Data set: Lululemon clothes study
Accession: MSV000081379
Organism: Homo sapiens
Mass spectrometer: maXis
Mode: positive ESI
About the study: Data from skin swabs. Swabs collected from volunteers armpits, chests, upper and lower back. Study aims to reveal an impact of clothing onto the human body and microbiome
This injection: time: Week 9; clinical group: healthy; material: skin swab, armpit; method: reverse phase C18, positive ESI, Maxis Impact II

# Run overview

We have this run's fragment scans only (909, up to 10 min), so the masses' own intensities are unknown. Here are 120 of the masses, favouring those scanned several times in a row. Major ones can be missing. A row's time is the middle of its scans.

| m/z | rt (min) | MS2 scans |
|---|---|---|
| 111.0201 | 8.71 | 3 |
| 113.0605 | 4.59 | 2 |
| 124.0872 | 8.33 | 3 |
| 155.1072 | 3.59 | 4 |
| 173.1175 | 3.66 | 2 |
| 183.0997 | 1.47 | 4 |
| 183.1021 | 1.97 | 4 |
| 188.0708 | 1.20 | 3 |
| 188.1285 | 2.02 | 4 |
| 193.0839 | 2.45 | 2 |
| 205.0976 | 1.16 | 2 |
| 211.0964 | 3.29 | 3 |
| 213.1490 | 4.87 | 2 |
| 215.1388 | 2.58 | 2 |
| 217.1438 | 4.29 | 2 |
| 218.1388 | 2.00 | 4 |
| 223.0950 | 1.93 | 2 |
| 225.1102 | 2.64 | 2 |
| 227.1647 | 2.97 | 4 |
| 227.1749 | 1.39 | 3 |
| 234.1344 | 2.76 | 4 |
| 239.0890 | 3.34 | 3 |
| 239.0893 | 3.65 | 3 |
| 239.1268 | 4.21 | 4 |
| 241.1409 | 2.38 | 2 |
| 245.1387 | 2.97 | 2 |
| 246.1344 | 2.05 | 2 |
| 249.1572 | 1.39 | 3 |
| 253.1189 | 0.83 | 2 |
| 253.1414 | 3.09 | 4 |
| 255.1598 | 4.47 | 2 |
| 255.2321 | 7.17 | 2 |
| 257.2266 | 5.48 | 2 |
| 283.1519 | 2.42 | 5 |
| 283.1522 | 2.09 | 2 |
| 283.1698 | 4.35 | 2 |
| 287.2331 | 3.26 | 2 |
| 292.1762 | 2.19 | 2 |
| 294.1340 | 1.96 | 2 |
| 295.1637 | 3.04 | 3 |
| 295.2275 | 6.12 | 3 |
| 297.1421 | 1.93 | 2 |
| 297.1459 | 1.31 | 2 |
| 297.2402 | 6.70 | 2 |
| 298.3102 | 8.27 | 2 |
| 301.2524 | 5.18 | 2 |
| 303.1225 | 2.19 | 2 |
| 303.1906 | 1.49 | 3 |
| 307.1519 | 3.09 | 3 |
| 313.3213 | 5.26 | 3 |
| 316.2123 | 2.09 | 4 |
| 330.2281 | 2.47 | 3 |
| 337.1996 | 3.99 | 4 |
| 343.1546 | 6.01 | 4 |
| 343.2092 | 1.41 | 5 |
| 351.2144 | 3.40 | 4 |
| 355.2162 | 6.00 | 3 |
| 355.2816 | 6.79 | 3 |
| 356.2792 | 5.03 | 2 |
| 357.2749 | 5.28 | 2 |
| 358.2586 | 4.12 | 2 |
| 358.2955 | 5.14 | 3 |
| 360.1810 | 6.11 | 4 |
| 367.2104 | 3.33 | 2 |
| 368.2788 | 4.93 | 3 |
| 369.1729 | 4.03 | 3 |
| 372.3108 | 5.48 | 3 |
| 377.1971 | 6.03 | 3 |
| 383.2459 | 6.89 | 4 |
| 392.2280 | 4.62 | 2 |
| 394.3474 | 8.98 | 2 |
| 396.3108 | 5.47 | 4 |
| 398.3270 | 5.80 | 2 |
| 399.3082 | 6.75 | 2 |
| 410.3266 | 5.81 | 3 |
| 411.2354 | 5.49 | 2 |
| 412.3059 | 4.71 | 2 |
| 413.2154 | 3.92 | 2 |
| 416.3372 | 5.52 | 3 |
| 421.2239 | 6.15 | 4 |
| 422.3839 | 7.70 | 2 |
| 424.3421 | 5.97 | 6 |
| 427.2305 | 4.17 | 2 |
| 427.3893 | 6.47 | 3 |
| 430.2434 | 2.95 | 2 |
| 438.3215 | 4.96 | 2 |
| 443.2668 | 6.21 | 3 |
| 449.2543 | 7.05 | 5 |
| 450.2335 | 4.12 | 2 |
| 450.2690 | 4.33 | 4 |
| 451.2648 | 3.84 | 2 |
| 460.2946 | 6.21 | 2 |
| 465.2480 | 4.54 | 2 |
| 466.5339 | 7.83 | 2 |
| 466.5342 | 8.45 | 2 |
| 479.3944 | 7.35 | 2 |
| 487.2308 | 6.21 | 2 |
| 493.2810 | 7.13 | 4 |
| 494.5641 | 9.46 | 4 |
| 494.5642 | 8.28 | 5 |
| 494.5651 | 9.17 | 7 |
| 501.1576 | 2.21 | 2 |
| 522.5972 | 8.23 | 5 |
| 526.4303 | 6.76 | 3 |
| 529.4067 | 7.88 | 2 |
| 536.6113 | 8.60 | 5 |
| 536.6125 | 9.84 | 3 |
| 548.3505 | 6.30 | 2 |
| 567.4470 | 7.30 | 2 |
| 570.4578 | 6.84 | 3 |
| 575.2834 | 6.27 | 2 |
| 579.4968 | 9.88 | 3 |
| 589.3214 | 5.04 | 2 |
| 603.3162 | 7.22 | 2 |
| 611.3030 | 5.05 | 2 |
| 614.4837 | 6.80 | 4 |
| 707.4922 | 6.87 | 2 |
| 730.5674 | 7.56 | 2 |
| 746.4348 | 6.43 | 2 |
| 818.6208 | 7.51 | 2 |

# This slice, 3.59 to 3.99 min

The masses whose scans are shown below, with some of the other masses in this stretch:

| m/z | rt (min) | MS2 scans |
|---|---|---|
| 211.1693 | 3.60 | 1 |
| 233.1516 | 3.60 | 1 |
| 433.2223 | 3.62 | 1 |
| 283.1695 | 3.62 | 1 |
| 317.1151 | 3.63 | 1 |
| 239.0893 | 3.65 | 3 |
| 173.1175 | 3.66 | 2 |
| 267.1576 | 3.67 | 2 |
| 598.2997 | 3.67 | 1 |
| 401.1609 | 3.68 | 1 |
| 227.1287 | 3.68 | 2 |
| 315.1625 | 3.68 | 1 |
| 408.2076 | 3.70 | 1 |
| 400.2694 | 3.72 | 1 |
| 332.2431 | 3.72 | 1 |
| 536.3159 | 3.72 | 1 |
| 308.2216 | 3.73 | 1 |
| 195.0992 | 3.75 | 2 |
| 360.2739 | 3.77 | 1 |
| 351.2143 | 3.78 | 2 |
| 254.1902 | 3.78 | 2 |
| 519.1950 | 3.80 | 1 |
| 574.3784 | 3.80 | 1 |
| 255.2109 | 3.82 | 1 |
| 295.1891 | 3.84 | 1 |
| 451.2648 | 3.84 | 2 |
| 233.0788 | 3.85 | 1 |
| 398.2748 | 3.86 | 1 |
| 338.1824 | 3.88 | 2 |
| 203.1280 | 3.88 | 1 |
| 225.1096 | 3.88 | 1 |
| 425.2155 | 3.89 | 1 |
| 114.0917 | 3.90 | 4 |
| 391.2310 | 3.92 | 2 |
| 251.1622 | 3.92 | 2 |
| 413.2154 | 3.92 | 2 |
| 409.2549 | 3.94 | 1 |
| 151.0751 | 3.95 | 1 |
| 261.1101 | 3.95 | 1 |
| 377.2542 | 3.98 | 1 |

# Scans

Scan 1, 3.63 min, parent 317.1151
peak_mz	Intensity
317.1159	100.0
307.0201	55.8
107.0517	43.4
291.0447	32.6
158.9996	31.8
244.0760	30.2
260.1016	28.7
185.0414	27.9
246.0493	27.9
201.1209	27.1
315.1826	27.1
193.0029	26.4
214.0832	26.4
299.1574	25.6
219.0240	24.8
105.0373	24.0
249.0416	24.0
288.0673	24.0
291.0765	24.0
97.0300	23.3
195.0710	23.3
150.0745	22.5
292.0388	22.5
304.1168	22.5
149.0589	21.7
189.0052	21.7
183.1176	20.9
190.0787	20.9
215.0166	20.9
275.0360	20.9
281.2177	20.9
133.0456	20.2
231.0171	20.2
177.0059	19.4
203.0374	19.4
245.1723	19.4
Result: Ion formula probably C15H22ClO5+. This spectrum alone may not be enough to confirm it. Much of the strong signal is not assigned to this ion.

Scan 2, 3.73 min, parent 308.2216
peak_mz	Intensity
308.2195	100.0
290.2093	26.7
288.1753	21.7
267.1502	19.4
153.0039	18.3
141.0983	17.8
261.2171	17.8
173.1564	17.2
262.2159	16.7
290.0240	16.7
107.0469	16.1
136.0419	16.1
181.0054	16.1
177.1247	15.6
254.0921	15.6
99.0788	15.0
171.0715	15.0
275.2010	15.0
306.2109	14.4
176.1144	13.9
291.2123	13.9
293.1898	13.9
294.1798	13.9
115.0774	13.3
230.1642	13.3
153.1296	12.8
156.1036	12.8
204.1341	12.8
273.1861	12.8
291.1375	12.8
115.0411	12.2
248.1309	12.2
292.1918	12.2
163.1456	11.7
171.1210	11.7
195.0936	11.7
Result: Ion formula probably C18H30NO3+. Much of the strong signal is not assigned to this ion.

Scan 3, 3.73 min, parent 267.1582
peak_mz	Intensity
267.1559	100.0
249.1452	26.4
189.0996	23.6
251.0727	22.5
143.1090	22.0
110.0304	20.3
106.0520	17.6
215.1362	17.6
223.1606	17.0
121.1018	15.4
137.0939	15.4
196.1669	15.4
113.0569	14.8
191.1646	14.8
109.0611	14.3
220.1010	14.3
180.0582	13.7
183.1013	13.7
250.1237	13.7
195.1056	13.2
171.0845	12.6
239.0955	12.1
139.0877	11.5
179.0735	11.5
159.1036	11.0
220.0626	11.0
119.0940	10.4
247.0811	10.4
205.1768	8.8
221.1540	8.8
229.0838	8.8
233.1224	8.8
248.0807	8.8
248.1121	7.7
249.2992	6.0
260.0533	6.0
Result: Ion formula probably C15H23O4+. This scan alone may not settle the call. Much of the strong signal is not assigned to this ion.

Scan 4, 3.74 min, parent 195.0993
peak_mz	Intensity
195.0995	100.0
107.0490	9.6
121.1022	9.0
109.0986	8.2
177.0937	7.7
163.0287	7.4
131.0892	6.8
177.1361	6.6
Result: The ion is C9H16NaO3+. Another ion of the same compound would help confirm this.

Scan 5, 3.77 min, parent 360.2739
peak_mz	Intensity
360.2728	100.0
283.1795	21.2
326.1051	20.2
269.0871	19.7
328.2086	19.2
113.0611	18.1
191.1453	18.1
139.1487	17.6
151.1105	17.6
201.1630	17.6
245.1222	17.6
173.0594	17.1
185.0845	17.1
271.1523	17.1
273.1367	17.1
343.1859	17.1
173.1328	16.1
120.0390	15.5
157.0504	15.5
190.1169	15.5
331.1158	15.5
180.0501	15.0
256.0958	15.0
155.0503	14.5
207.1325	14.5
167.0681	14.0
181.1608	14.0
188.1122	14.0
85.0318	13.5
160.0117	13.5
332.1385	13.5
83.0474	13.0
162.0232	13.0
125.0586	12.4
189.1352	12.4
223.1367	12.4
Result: The ion is C19H38NO5+. This scan alone may not settle the call.

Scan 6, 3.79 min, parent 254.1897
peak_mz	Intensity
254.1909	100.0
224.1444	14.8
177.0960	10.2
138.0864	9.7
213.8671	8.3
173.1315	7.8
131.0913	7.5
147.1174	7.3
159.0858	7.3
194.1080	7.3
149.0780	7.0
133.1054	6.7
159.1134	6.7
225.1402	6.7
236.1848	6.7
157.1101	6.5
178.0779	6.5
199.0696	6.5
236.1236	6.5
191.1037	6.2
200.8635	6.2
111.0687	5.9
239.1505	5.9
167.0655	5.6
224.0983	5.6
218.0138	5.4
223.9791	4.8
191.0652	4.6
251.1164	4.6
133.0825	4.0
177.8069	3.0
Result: Ion formula probably C18H24N+. This scan alone may not settle the call.

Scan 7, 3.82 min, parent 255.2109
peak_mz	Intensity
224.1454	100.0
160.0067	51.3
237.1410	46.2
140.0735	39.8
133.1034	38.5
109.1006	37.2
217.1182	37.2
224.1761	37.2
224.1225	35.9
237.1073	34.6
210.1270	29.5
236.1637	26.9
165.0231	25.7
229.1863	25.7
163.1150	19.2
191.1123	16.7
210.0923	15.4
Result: Ion formula probably C19H27+. Another ion of the same compound would help confirm this.

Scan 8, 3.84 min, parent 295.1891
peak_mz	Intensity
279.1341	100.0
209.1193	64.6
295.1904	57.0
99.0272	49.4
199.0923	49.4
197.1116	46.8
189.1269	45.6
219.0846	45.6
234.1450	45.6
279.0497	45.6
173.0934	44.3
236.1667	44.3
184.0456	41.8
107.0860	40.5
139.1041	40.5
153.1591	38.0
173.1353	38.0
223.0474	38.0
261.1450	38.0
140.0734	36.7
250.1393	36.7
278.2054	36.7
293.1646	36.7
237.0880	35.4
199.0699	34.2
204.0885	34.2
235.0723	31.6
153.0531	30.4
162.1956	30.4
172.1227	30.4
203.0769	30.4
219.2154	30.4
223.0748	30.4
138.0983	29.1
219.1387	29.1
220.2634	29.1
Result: Ion formula probably C17H27O4+. This scan alone may not settle the call. Much of the strong signal is not assigned to this ion.

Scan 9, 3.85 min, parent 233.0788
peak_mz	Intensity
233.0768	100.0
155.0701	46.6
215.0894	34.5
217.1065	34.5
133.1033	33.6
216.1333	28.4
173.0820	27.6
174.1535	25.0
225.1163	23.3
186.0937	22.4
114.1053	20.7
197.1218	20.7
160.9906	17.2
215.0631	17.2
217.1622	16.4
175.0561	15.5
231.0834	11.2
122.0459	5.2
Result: Ion formula probably C11H14NaO4+. Another ion of the same compound would help confirm this. Much of the strong signal is not assigned to this ion.

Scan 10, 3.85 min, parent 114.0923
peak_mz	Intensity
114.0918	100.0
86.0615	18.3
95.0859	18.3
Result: Likely formula C6H11NO ([M+H]+, ion C6H12NO+). This scan alone may not settle the call.
Annotated peaks:
114.0918 C6H12NO+ (precursor)
86.0615 C4H8NO+

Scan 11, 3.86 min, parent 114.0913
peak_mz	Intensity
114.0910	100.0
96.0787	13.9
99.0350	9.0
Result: The ion is C6H12NO+. This scan alone may not settle the call.

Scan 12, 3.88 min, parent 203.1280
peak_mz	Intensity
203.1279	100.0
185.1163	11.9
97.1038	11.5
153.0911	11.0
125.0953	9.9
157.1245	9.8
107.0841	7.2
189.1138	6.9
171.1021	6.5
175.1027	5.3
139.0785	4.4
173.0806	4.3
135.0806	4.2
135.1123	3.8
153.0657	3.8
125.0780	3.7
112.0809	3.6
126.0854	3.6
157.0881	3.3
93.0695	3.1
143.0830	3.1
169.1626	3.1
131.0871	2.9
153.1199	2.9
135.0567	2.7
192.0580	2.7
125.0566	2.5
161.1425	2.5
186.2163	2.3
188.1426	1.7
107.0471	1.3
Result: Likely formula C10H18O4 ([M+H]+, ion C10H19O4+).

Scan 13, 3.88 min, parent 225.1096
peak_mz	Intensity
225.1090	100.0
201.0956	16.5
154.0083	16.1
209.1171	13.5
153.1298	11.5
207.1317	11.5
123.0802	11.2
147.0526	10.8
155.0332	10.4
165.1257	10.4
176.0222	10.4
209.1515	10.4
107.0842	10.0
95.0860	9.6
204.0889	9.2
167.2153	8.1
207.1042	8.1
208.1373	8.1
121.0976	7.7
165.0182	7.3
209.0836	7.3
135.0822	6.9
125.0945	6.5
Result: Elutes with scan 12, and together they fit one molecule, C10H18O4, as [M+H]+ there and [M+Na]+ here. So this ion is probably C10H18NaO4+.

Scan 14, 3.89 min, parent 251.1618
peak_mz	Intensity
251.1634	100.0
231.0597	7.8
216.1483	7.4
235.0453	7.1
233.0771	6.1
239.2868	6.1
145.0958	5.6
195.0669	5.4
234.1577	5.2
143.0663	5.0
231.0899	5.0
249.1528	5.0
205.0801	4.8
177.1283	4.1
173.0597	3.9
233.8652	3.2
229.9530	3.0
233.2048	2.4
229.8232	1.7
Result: Ion formula probably C15H23O3+. This scan alone may not settle the call.

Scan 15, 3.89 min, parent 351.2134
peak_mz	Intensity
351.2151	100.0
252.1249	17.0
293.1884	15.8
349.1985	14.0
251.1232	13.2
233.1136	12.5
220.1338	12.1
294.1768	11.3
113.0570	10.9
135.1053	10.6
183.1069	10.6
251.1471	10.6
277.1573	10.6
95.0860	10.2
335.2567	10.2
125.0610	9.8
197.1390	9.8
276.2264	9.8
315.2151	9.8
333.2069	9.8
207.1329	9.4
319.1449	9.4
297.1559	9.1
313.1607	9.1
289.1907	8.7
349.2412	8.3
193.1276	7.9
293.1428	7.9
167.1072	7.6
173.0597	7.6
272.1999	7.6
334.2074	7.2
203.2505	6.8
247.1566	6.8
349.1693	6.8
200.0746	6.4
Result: Ion formula probably C20H31O5+. This scan alone may not settle the call.

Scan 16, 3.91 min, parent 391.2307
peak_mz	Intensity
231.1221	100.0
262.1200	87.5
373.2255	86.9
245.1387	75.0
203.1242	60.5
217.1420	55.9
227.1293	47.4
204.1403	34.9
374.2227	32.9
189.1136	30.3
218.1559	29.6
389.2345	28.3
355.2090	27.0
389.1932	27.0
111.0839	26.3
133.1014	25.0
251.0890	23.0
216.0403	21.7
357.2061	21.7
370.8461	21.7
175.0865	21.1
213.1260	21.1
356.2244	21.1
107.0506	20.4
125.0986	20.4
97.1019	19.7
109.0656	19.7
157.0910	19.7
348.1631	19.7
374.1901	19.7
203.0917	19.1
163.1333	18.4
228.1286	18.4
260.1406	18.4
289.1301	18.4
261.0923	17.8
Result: [M+H]+ of C20H32F2O5; best candidate, uncertain: Lubiprostone, CCCCC(F)(F)C1(O)CCC2C(CC(=O)C2CCCCCCC(=O)O)O1. This scan alone may not settle the call.
Ranked candidates for C20H32F2O5 [M+H]+:
Lubiprostone, CCCCC(F)(F)C1(O)CCC2C(CC(=O)C2CCCCCCC(=O)O)O1 0.54
other 0.46
Annotated peaks:
357.2061 C19H30FO5+
355.2090 C20H29F2O3+
261.0923 C12H15F2O4+
245.1387 C12H21O5+
231.1221 C11H19O5+
213.1260 C15H17O+
203.0917 C9H15O5+
189.1136 C9H17O4+
163.1333 C8H19O3+
97.1019 C7H13+

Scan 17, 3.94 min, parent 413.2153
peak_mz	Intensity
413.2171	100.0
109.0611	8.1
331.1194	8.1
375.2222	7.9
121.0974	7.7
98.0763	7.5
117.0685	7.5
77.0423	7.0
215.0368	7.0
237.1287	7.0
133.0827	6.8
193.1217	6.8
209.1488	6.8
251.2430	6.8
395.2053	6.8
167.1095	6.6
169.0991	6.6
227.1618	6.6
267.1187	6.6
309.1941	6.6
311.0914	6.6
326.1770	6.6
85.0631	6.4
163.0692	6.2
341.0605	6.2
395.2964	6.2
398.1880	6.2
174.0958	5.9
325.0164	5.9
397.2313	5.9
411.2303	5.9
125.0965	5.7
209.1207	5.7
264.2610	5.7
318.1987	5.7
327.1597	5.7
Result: Comes out with scan 16, and together they fit one molecule, C20H32F2O5, as [M+H]+ there and [M+Na]+ here. Without that clue: The ion is C19H34NaO8+. Another ion of the same compound would help confirm this.

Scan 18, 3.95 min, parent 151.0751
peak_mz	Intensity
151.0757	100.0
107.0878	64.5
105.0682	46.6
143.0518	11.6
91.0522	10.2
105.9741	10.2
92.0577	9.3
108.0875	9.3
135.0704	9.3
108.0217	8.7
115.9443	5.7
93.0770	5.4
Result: The ion is C9H11O2+. This scan alone may not settle the call.

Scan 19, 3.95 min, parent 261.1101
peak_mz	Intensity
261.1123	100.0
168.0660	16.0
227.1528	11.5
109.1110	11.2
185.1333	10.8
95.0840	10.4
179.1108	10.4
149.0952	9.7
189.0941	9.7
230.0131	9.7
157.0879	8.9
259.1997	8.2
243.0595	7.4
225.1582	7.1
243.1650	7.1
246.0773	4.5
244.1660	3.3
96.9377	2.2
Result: Ion formula probably C13H18NaO4+. Another ion of the same compound would help confirm this.

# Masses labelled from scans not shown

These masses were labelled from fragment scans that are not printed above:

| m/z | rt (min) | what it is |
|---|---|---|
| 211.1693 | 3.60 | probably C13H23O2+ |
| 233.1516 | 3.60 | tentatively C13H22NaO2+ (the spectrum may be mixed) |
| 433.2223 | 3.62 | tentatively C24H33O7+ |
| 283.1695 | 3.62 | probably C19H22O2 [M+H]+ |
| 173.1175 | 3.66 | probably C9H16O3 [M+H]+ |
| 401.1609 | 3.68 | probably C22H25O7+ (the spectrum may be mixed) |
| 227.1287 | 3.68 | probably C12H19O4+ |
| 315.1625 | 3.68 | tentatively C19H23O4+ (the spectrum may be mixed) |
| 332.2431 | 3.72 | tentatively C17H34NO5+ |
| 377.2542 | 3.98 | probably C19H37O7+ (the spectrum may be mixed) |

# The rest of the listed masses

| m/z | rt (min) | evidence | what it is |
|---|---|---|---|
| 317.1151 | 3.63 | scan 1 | tentatively C15H22ClO5+ (the spectrum may be mixed) |
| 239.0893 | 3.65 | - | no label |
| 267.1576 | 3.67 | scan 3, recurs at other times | tentatively C15H23O4+ (the spectrum may be mixed) (perhaps background, or a peak's tail) |
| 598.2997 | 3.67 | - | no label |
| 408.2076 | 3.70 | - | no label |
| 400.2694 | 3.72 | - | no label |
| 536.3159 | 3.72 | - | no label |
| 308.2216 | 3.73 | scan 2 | tentatively C18H30NO3+ (the spectrum may be mixed) |
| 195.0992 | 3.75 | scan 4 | probably C9H16NaO3+ |
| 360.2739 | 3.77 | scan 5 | probably C19H38NO5+ |
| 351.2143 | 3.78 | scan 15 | tentatively C20H31O5+ |
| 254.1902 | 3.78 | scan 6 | tentatively C18H24N+ |
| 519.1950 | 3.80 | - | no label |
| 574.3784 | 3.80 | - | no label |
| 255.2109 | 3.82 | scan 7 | tentatively C19H27+ |
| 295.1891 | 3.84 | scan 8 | tentatively C17H27O4+ (the spectrum may be mixed) |
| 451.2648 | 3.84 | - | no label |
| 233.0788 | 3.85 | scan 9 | tentatively C11H14NaO4+ (the spectrum may be mixed) |
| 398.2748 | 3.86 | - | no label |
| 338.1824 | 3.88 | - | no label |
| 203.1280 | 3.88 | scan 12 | probably C10H18O4 [M+H]+ |
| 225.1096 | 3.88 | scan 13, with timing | probably [M+Na]+ of the molecule that gives 203.1280 (C10H18O4) |
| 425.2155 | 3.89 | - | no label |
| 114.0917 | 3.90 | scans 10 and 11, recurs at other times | probably C6H11NO [M+H]+ (perhaps background, or a peak's tail) |
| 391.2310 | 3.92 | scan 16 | tentatively Lubiprostone, C20H32F2O5 [M+H]+ |
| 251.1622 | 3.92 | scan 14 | tentatively C15H23O3+ |
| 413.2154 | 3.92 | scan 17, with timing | probably C19H34NaO8+, though it may just be [M+Na]+ of the molecule that gives 391.2310 (tentatively Lubiprostone) |
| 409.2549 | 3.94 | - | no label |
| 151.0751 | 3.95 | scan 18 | probably C9H11O2+ |
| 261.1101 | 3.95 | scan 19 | tentatively C13H18NaO4+ |

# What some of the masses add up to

- At 3.88 min, 2 masses probably come from one molecule, C10H18O4: 203.1280 [M+H]+ and 225.1096 [M+Na]+.